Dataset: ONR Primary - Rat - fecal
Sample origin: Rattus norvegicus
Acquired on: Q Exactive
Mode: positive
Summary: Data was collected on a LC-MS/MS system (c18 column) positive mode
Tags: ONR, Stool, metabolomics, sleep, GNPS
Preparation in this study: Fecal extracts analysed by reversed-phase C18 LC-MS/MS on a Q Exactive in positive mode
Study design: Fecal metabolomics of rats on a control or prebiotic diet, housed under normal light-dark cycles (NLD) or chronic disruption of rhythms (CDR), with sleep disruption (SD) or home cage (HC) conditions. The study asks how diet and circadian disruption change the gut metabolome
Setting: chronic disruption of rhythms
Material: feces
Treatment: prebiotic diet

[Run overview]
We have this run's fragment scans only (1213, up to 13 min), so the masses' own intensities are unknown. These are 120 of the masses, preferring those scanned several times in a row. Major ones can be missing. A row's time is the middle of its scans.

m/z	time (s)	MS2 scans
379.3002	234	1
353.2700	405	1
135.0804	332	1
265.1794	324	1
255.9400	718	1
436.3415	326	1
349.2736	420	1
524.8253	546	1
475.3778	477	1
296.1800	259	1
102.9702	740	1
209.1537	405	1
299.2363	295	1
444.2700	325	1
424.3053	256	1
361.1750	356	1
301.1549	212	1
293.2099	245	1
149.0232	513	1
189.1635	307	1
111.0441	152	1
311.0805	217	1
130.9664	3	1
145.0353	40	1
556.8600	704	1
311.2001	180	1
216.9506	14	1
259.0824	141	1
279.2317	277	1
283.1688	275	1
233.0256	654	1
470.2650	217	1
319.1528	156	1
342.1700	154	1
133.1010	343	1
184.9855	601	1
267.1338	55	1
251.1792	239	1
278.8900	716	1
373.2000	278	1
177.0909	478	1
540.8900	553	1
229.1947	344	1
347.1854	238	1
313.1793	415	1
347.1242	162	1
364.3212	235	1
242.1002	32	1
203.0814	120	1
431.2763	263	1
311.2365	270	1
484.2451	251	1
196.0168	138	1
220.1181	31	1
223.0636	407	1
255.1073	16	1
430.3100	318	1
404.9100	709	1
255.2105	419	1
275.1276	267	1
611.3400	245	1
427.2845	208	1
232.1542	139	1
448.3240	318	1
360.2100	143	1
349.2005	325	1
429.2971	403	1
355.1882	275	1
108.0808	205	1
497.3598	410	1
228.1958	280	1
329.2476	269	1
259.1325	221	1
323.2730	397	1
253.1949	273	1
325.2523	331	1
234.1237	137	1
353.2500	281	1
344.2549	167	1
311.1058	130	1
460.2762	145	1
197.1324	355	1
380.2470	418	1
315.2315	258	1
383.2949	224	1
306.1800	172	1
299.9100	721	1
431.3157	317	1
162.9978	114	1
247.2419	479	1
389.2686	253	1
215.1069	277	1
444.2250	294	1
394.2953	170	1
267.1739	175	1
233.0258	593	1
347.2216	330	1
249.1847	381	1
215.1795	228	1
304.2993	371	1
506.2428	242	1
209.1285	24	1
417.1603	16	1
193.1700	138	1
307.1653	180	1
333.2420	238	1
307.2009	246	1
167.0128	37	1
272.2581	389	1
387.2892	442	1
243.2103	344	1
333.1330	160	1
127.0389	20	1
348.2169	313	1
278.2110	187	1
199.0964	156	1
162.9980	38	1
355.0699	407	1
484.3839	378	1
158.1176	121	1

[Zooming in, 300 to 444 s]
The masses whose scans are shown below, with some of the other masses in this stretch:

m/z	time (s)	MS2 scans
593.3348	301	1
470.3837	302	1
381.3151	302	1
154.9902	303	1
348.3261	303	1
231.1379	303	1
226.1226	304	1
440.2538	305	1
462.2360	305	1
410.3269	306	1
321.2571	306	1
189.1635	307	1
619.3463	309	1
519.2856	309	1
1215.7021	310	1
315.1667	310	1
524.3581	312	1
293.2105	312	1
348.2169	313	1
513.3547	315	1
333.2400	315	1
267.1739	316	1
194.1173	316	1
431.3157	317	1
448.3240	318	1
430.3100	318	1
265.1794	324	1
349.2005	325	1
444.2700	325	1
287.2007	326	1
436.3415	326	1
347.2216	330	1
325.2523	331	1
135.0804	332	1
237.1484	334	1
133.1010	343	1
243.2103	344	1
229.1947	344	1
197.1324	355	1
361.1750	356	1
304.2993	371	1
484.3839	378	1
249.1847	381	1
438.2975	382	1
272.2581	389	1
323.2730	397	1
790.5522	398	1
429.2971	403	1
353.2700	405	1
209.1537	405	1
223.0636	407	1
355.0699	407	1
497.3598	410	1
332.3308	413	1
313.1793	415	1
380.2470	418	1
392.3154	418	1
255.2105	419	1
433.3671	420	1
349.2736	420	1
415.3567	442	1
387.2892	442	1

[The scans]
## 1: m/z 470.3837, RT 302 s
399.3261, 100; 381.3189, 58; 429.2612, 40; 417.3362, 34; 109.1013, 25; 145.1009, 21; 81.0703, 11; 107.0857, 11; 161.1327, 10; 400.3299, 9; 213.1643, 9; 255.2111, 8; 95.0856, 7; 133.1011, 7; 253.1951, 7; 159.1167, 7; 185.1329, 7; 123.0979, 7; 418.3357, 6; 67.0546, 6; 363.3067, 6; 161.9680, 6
C27H52NO5+; most likely C27H48O5 as [M+NH4]+. No structure assigned.
Ranked candidates for C27H48O5 [M+NH4]+:
5beta-Bufol, CC(CCCC(C)(O)CO)C1CCC2C3C(O)CC4CC(O)CCC4(C)C3CC(O)C12C 0.14
5b-Cholestane-3a,7a,12a,24,25-pentol, CC(CCC(O)C(C)(C)O)C1CCC2C3C(O)CC4CC(O)CCC4(C)C3CC(O)C12C 0.08
5b-Cholestane-3a,7a,12a,23R,25-pentol, CC(CC(O)CC(C)(C)O)C1CCC2C3C(O)CC4CC(O)CCC4(C)C3CC(O)C12C 0.05
5beta-cholestane-3alpha,7alpha,12alpha,24,26-pentol, CC(CO)C(O)CCC(C)C1CCC2C3C(O)CC4CC(O)CCC4(C)C3CC(O)C12C 0.04
not listed 0.69

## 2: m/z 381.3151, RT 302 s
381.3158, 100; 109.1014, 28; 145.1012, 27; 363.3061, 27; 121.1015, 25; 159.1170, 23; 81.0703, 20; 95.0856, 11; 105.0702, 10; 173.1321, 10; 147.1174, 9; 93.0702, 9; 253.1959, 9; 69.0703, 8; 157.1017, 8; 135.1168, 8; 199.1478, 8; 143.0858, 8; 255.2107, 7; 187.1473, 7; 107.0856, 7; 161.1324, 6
The ion is C27H41O+.

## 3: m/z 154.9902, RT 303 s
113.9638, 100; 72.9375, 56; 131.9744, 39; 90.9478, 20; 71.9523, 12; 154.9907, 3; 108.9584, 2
Reads as inorganic or metal-containing ion.

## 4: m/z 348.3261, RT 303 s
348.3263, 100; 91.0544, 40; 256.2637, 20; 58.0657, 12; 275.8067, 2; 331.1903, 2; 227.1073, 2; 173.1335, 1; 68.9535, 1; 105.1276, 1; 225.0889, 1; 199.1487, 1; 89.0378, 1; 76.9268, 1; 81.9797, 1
C23H42NO+; most likely C23H42NO as [M]+. No structure assigned.
Ranked candidates for C23H42NO [M]+:
C[N+](C)(CCCCCCCCCCCCCCO)Cc1ccccc1 (in silico) 0.18
not listed 0.82

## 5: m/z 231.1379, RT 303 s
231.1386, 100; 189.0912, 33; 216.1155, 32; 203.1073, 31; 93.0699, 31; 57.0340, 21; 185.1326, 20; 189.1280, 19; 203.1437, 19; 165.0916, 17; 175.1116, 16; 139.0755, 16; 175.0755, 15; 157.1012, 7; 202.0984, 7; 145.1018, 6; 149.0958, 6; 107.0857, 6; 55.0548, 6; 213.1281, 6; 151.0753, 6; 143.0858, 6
The ion is C15H19O2+.

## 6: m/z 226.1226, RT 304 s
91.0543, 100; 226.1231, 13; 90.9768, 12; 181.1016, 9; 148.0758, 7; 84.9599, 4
The ion is C15H16NO+.

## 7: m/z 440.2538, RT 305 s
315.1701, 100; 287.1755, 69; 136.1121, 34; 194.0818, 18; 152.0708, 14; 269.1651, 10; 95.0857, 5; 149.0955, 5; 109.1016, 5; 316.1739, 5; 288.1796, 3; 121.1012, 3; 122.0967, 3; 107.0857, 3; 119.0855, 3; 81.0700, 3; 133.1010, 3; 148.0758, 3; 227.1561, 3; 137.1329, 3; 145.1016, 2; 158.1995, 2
Tentative composition C25H34N3O4+. This spectrum alone may not be enough to confirm it.

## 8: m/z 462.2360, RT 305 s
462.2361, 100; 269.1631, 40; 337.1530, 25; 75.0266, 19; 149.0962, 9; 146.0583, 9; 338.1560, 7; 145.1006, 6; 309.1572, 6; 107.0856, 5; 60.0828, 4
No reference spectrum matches. Formula: undetermined. By mass alone: 149.0962 C10H13O+, 145.1006 C11H13+, 107.0856 C8H11+.

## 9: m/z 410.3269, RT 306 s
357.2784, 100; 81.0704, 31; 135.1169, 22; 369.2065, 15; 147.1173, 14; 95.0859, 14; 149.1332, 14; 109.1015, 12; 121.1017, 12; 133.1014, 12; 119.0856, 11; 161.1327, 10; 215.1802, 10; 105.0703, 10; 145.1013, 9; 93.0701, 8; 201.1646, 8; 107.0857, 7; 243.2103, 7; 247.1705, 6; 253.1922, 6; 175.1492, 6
Likely Deoxycholic acid, CC(CCC(=O)O)C1CCC2C3CCC4CC(O)CCC4(C)C3CC(O)C12C or a close isomer (C24H40O4, [M+NH4]+). Class: Steroids and steroid derivatives.
Ranked candidates for C24H40O4 [M+NH4]+:
Deoxycholic acid, CC(CCC(=O)O)C1CCC2C3CCC4CC(O)CCC4(C)C3CC(O)C12C 0.19
Hyodeoxycholic acid, CC(CCC(=O)O)C1CCC2C3CC(O)C4CC(O)CCC4(C)C3CCC12C 0.08
ChenoDeoxyCholic acid, CC(CCC(=O)O)C1CCC2C3C(O)CC4CC(O)CCC4(C)C3CCC12C 0.08
CC(CCC(=O)O)C1CCC2C3CCC4CC(O)CCC4(C)C3C(O)CC12C 0.04
11beta,12beta-Dihydroxy-5beta-cholan-24-oic Acid, CC(CCC(=O)O)C1CCC2C3CCC4CCCCC4(C)C3C(O)C(O)C12C 0.04
not listed 0.57

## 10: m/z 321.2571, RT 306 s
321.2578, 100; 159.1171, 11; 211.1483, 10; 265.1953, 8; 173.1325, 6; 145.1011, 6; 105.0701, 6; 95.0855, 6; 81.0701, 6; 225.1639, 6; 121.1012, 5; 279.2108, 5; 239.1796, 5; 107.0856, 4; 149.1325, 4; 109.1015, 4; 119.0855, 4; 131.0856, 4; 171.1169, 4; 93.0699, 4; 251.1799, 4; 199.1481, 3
Tentative composition C24H33+. A better scan would help confirm this.
Ranked candidates for C24H36O2 [M+H-2H2O]+:
CC12CCC(O)CC1=CC(O)C1C2CCC2(C)C(C3=CCCC3)CCC12 0.26
CC#CC(C)(O)C1CCC2C3CC=C4CC(O)CCC4(C)C3CCC21C 0.05
CC12CCC(C3=CCCC3)CC1=CC(O)C1C2CCC2(C)C(O)CCC12 0.05
C=CCC1(O)CC2C3CC=C4CC(O)CCC4(C)C3CCC2(C)C1=CC 0.03
not listed 0.61

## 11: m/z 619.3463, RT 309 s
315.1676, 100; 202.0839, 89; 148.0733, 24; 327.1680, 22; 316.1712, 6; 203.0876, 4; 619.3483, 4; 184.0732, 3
Likely Stercobilinogen, CCC1C(=O)NC(Cc2[nH]c(Cc3[nH]c(CC4NC(=O)C(C)C4CC)c(C)c3CCC(=O)O)c(CCC(=O)O)c2C)C1C (C33H48N4O6, [M+Na]+).
Ranked candidates for C33H48N4O6 [M+Na]+:
Stercobilinogen, CCC1C(=O)NC(Cc2[nH]c(Cc3[nH]c(CC4NC(=O)C(C)C4CC)c(C)c3CCC(=O)O)c(CCC(=O)O)c2C)C1C 0.77
not listed 0.23

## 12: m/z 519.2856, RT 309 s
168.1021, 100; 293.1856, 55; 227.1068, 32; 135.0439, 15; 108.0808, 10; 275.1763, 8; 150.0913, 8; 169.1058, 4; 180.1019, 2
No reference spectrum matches. Tentative formulas, best first: C31H39N2O5+, score 0.34. By mass alone: 150.0913 C9H12NO+, 108.0808 C7H10N+.

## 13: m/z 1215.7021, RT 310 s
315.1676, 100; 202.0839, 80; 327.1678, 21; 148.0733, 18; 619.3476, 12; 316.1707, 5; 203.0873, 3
Comes out with scan 11, and together they fit one molecule, C33H48N4O6, as [M+Na]+ there and [2M+Na]+ here. That would make the ion C66H96N8NaO12+.

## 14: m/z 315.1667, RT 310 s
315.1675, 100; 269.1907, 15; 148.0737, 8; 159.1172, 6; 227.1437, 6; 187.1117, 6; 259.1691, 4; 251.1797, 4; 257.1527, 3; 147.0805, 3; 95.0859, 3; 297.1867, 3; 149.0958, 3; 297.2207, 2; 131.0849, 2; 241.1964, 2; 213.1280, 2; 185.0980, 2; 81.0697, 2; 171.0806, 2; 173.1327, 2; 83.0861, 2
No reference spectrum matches. Formula: undetermined. By mass alone: 173.1327 C13H17+, 159.1172 C12H15+, 131.0849 C10H11+, 95.0859 C7H11+, 81.0697 C6H9+.

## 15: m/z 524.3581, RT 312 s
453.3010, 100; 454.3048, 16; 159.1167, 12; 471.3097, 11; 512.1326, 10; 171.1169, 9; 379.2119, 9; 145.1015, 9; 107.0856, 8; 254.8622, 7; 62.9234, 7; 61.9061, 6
C29H50NO7+; most likely C29H46O7 as [M+NH4]+. No structure assigned.
Ranked candidates for C29H46O7 [M+NH4]+:
CC(CCC(=O)OC1CCCOC1=O)C1CCC2C3C(O)CC4CC(O)CCC4(C)C3CC(O)C12C (in silico) 0.07
COC(=O)CCC(C)C1CCC2C3C(O)CC4CC(O)C(C(C)=O)C(C(C)=O)C4(C)C3CC(O)C12C 0.04
CC(CCC(=O)OC1CCOC(=O)C1)C1CCC2C3C(O)CC4CC(O)CCC4(C)C3CC(O)C12C (in silico) 0.03
not listed 0.86

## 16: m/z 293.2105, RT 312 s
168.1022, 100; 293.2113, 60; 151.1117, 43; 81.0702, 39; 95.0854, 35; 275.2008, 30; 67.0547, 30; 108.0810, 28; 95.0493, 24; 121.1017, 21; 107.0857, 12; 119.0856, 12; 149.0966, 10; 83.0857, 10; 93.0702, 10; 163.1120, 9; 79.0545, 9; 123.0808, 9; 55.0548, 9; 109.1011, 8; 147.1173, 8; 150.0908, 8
The ion is C18H29O3+. Class: Fatty Acyls.

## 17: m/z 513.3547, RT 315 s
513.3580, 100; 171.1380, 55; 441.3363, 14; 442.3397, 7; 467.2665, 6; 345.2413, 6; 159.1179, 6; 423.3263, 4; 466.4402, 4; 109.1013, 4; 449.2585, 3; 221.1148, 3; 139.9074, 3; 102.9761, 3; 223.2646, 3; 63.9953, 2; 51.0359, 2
C30H50NaO5+; most likely C30H50O5 as [M+Na]+. No structure assigned. A better scan would help confirm this.
Ranked candidates for C30H50O5 [M+Na]+:
Cycloastragenol, CC(C)(O)C1CCC(C)(C2C(O)CC3(C)C4CC(O)C5C(C)(C)C(O)CCC56CC46CCC23C)O1 0.40
Fasciculol H, CC(CCC(O)C(C)(C)O)C1CCC2(C)C3=C(CC(=O)C12C)C1(C)CC(O)C(O)C(C)(C)C1CC3 0.03
not listed 0.57

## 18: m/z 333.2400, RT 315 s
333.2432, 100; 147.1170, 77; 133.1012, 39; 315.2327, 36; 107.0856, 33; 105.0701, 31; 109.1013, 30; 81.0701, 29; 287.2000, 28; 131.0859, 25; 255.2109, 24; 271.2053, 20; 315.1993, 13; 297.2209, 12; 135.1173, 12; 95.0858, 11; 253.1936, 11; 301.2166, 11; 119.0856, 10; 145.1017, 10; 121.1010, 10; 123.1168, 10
C21H33O3+; most likely C21H32O3 as [M+H]+. No structure assigned.

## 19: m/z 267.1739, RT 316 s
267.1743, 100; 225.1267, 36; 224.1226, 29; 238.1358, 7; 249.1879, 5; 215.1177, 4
Tentative composition C19H23O+.

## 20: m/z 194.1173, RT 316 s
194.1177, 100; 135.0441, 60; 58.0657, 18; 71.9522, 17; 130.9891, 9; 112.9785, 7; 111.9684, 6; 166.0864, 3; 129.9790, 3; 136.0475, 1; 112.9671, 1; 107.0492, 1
C11H16NO2+; most likely C11H16NO2 as [M]+. No structure assigned.
Ranked candidates for C11H16NO2 [M]+:
(4-carboxyphenyl)methyl-trimethylazanium, C[N+](C)(C)Cc1ccc(C(=O)O)cc1 0.48
(3-carboxyphenyl)methyl-trimethylazanium, C[N+](C)(C)Cc1cccc(C(=O)O)c1 0.03
not listed 0.49

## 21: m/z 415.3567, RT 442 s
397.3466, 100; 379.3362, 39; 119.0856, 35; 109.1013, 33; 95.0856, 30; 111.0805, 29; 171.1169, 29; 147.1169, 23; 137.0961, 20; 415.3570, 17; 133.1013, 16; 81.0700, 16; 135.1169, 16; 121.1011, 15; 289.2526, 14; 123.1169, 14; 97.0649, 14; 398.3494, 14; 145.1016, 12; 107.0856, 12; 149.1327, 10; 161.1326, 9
C28H47O2+; most likely C28H46O2 as [M+H]+. No structure assigned.

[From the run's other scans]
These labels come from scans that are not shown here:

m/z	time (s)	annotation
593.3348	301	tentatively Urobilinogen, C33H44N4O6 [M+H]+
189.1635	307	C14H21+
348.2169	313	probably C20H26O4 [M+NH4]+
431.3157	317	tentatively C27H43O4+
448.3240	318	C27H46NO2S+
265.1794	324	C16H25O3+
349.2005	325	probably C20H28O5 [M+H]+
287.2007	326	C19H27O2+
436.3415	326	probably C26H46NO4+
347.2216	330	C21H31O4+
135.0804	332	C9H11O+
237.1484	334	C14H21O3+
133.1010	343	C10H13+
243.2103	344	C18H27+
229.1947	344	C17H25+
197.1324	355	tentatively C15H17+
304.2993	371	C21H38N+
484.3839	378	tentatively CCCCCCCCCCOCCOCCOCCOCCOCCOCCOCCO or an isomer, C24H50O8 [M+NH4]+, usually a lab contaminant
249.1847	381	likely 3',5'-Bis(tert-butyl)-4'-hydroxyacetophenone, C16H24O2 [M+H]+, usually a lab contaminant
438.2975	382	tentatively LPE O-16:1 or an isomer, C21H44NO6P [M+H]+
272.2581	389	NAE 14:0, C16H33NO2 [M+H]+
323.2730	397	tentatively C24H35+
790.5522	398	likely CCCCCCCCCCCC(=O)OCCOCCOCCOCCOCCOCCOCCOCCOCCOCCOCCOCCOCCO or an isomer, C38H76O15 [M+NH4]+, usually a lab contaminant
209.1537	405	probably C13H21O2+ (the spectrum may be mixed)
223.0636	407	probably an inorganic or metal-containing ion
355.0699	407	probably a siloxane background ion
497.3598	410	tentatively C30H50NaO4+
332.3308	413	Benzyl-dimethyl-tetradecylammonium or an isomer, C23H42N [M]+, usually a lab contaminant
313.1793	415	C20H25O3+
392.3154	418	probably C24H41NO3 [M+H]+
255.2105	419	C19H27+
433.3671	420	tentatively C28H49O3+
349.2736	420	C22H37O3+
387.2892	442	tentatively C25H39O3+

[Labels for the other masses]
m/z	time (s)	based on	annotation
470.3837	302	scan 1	probably C27H48O5 [M+NH4]+
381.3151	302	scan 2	C27H41O+
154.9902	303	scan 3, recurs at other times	probably an inorganic or metal-containing ion (perhaps background, or a peak's tail)
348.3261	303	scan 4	probably C23H42NO [M]+
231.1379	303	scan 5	C15H19O2+
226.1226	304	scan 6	C15H16NO+
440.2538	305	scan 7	tentatively C25H34N3O4+
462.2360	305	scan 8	unknown
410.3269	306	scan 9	likely Deoxycholic acid or an isomer, C24H40O4 [M+NH4]+
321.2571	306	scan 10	tentatively C24H33+
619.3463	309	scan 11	likely Stercobilinogen, C33H48N4O6 [M+Na]+
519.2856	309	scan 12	unknown
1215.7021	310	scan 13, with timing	probably [2M+Na]+ of the molecule that gives 619.3463 (likely Stercobilinogen)
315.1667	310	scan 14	unknown
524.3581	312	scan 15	probably C29H46O7 [M+NH4]+
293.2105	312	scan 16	C18H29O3+
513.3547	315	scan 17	probably C30H50O5 [M+Na]+
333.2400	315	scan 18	probably C21H32O3 [M+H]+
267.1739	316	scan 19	tentatively C19H23O+
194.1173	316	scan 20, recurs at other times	probably C11H16NO2 [M]+ (perhaps background, or a peak's tail)
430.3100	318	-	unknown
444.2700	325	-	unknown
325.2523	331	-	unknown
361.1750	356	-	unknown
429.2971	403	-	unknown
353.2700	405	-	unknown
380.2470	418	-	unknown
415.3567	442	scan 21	probably C28H46O2 [M+H]+

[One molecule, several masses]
- At 309 s, 2 masses probably come from one molecule, likely Stercobilinogen (C33H48N4O6): 619.3463 [M+Na]+ and 1215.7021 [2M+Na]+.